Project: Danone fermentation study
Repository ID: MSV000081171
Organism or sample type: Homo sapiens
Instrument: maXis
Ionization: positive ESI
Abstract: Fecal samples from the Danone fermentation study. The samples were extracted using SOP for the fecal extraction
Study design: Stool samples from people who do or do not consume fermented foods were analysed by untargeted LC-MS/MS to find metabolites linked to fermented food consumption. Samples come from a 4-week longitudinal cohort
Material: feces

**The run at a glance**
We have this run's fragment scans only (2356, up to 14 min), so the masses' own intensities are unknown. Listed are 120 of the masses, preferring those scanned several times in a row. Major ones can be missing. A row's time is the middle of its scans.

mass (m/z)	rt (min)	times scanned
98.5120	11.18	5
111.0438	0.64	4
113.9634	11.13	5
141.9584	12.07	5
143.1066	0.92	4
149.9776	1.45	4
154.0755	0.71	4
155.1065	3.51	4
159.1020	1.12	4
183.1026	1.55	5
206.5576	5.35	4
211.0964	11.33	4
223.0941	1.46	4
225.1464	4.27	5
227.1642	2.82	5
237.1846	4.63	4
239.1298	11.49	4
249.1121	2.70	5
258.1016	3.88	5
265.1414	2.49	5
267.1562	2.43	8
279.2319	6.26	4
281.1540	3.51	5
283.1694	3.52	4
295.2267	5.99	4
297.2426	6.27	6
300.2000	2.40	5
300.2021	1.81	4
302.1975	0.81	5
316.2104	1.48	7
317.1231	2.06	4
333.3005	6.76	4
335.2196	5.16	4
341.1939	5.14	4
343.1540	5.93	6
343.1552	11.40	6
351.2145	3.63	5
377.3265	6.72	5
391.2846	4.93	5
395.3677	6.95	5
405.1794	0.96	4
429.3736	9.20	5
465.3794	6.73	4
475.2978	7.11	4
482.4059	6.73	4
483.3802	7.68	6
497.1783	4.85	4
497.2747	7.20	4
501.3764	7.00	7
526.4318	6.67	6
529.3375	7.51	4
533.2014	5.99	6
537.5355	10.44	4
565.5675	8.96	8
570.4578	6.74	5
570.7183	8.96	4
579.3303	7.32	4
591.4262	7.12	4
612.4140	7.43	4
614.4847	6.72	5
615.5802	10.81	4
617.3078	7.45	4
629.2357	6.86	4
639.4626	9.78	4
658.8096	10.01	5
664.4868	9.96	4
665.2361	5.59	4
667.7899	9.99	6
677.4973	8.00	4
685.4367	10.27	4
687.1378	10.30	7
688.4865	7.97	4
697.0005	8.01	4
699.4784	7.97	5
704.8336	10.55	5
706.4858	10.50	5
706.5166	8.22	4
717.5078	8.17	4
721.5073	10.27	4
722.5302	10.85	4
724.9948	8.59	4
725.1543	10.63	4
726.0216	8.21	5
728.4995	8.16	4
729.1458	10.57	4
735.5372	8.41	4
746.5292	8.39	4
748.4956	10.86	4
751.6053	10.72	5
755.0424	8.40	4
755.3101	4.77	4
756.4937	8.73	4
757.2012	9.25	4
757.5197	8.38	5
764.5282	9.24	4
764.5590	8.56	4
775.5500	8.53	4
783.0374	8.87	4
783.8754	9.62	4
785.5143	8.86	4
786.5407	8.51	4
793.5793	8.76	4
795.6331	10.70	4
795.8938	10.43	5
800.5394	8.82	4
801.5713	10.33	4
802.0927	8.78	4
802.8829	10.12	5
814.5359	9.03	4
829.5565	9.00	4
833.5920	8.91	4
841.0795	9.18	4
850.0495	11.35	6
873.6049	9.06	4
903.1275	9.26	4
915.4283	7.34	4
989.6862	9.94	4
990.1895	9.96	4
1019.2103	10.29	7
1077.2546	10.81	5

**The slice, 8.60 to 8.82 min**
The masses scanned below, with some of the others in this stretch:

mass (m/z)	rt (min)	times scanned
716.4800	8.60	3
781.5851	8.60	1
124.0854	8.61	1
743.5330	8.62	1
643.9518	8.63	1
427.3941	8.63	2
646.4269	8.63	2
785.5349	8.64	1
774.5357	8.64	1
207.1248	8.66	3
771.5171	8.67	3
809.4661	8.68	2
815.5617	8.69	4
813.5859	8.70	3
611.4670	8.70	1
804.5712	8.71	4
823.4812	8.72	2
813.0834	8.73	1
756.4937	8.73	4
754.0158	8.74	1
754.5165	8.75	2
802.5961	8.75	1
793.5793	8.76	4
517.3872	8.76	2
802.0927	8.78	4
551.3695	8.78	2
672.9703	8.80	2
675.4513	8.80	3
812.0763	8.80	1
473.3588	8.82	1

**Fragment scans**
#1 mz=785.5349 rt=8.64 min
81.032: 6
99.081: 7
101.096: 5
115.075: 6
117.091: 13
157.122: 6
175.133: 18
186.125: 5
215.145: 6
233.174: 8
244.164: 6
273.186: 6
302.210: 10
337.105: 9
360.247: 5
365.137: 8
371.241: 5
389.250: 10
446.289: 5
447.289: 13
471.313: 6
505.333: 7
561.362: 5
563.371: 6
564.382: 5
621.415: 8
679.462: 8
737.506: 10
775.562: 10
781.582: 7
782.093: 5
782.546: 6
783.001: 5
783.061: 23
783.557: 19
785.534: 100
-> Fragments with one fitting formula: 117.091 C6H13O2+, 101.096 C6H13O+, 99.081 C6H11O+.

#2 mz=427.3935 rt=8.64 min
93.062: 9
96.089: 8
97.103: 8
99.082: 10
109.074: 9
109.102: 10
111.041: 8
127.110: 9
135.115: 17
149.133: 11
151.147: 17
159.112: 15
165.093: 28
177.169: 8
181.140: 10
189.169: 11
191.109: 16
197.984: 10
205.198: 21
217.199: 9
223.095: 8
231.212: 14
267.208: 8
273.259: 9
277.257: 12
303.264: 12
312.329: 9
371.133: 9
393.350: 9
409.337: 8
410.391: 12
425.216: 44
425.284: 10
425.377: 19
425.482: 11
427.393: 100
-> Best ion formula, uncertain: C30H51O+.

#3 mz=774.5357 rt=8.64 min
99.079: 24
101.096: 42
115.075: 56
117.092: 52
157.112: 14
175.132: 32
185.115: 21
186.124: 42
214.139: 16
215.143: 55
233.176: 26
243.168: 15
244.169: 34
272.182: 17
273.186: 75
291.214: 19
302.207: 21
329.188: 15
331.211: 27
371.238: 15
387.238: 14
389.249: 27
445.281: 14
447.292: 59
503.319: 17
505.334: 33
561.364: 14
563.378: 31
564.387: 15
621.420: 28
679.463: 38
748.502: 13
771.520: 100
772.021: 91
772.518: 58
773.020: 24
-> Fragments with one fitting formula: 117.092 C6H13O2+.

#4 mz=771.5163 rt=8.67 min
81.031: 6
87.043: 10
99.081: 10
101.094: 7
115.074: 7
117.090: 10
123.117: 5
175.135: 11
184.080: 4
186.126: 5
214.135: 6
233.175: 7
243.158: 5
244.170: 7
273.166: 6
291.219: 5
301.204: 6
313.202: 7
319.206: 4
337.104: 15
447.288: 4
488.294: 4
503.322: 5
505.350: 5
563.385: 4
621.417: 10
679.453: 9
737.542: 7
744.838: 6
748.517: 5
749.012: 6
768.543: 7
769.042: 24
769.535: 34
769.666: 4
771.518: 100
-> Fragments with one fitting formula: 123.117 C9H15+, 99.081 C6H11O+.

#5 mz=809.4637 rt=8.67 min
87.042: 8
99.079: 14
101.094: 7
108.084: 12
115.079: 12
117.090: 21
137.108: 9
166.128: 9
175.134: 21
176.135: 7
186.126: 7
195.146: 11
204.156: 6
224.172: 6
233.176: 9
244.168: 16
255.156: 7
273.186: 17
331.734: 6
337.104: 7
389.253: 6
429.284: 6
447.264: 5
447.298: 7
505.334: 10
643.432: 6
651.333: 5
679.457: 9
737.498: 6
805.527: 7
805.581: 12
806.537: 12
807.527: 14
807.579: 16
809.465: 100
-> Best ion formula, uncertain: C43H69O14+. A better scan would help confirm this.

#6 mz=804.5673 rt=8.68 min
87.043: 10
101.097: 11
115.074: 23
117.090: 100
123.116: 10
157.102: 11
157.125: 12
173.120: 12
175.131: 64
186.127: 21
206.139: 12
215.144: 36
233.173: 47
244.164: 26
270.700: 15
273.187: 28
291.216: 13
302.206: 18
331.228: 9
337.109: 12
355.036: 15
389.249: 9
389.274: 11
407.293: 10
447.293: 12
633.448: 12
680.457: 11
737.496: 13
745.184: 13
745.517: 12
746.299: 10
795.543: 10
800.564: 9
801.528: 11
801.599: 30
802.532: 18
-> Fragments with one fitting formula: 157.102 C12H13+, 123.116 C9H15+.

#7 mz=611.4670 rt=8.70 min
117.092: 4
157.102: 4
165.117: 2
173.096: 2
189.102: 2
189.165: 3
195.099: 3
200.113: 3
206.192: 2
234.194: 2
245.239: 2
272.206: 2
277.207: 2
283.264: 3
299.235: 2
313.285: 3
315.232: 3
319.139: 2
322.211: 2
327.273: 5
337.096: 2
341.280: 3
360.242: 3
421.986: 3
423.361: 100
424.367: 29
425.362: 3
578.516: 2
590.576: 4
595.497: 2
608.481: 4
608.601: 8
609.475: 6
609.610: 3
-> C39H63O5+; most likely C39H62O5 as [M+H]+. No structure assigned. Confidence 0.81.
Peak assignments: 423.361: C30H47O+ | 157.102: C12H13+

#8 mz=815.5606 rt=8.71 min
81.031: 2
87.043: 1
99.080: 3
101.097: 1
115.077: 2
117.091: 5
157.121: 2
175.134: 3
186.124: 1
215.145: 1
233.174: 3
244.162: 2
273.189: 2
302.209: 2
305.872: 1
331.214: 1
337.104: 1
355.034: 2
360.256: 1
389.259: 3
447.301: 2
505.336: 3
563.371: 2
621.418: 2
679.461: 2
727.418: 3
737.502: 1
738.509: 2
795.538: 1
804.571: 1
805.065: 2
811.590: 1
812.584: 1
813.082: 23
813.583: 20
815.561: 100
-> Fragments with one fitting formula: 101.097 C6H13O+, 87.043 C4H7O2+.

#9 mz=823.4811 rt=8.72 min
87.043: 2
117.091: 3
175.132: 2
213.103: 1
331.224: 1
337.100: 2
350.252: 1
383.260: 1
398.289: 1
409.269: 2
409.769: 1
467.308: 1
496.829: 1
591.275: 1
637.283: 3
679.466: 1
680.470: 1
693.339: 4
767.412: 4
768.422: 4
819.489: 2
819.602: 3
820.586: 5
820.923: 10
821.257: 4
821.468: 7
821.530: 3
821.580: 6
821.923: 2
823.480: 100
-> Best ion formula, uncertain: C42H72NaO14+. A better scan would help confirm this.

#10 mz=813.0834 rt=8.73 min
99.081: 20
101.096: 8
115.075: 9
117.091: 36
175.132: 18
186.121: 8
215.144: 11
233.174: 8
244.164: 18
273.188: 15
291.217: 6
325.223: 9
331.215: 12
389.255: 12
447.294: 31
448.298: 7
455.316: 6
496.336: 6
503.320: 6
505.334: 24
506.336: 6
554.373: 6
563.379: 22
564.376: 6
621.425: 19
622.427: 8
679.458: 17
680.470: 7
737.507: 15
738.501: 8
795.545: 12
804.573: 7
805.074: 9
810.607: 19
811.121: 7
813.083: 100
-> Fragments with one fitting formula: 117.091 C6H13O2+, 115.075 C6H11O2+, 101.096 C6H13O+, 99.081 C6H11O+.

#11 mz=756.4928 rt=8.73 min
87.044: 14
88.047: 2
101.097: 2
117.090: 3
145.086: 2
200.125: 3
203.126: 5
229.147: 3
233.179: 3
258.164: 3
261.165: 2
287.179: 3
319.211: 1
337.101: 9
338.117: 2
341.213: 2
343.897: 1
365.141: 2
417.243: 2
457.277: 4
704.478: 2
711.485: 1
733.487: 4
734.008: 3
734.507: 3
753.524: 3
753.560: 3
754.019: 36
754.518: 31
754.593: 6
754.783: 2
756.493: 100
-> Best ion formula, uncertain: C40H70NO12+. A better scan would help confirm this.

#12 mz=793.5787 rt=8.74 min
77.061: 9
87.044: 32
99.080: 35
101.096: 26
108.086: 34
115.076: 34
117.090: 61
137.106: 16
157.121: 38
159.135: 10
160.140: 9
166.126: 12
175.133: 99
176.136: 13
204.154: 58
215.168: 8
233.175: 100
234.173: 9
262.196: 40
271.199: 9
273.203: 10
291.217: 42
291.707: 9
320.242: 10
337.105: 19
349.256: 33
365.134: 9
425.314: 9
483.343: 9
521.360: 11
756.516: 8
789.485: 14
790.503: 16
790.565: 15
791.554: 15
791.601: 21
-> Fragments with one fitting formula: 115.076 C6H11O2+, 101.096 C6H13O+, 87.044 C4H7O2+, 77.061 C3H9O2+.

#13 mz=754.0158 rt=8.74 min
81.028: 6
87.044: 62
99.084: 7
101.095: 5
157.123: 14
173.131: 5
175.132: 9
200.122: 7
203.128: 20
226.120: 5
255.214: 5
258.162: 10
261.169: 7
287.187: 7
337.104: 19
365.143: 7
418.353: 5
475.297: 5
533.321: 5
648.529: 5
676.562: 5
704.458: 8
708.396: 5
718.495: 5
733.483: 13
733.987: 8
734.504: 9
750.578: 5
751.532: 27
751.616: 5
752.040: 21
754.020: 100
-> Fragments with one fitting formula: 157.123 C9H17O2+, 87.044 C4H7O2+.

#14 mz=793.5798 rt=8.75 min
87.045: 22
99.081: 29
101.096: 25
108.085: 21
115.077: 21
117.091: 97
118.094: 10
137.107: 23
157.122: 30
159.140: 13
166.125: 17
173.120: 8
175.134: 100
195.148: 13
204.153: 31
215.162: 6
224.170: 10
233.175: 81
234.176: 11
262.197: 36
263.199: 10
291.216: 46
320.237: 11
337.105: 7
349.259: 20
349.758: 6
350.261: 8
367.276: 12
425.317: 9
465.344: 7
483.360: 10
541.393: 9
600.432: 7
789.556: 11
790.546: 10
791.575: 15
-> Fragments with one fitting formula: 137.107 C8H13N2+, 117.091 C6H13O2+, 99.081 C6H11O+, 87.045 C4H7O2+.

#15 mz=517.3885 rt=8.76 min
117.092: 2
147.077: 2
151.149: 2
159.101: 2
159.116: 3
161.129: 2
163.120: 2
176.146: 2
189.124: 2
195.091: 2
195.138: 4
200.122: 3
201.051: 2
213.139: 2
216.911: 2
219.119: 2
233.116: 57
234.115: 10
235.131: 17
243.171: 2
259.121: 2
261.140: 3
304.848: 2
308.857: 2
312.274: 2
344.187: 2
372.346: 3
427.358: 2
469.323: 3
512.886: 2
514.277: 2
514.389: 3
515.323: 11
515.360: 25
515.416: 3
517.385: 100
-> Best ion formula, uncertain: C30H54NaO5+. A better scan would help confirm this. Confidence 0.76.
Peak assignments: 517.385: precursor | 235.131: C12H20NaO3+ | 195.138: C12H19O2+ | 159.116: C12H15+ | 147.077: C8H12NaO+

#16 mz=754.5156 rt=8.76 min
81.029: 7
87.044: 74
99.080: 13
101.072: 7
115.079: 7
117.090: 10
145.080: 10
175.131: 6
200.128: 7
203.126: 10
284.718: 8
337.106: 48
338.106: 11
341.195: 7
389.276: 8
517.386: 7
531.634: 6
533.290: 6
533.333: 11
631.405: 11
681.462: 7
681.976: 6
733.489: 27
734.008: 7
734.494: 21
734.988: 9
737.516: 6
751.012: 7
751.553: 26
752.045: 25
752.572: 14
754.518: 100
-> Fragments with one fitting formula: 101.072 C4H9N2O+, 87.044 C4H7O2+.

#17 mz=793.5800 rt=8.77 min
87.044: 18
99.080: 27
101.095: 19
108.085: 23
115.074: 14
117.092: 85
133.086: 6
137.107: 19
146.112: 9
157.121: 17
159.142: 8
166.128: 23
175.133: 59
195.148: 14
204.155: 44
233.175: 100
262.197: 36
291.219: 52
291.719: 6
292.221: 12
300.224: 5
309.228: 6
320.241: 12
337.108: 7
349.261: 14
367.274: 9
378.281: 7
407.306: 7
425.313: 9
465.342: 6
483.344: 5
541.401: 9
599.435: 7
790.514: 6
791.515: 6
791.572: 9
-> Fragments with one fitting formula: 137.107 C8H13N2+, 133.086 C6H13O3+, 117.092 C6H13O2+, 87.044 C4H7O2+.

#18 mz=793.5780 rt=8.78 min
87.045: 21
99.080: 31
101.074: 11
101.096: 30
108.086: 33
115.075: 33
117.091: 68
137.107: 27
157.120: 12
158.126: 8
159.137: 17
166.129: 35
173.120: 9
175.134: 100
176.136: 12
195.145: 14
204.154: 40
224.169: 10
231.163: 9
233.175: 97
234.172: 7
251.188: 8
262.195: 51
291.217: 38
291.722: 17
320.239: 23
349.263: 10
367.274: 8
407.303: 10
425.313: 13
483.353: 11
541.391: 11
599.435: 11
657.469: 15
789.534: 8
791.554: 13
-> Fragments with one fitting formula: 137.107 C8H13N2+, 117.091 C6H13O2+, 87.045 C4H7O2+.

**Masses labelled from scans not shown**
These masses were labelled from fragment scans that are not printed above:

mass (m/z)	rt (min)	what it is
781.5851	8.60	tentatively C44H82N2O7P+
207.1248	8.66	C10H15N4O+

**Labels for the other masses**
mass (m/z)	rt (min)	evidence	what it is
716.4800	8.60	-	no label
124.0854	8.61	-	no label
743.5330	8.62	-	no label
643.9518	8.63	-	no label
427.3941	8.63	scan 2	tentatively C30H51O+
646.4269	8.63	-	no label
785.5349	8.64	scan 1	no label
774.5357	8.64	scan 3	no label
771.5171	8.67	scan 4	no label
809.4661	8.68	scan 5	tentatively C43H69O14+
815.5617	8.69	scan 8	no label
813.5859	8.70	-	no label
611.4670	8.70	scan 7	probably C39H62O5 [M+H]+
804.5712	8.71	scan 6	no label
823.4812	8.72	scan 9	tentatively C42H72NaO14+
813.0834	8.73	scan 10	no label
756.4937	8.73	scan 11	tentatively C40H70NO12+
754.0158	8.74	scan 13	no label
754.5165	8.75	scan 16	no label
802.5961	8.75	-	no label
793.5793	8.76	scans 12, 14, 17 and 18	no label
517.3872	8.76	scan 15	tentatively C30H54NaO5+
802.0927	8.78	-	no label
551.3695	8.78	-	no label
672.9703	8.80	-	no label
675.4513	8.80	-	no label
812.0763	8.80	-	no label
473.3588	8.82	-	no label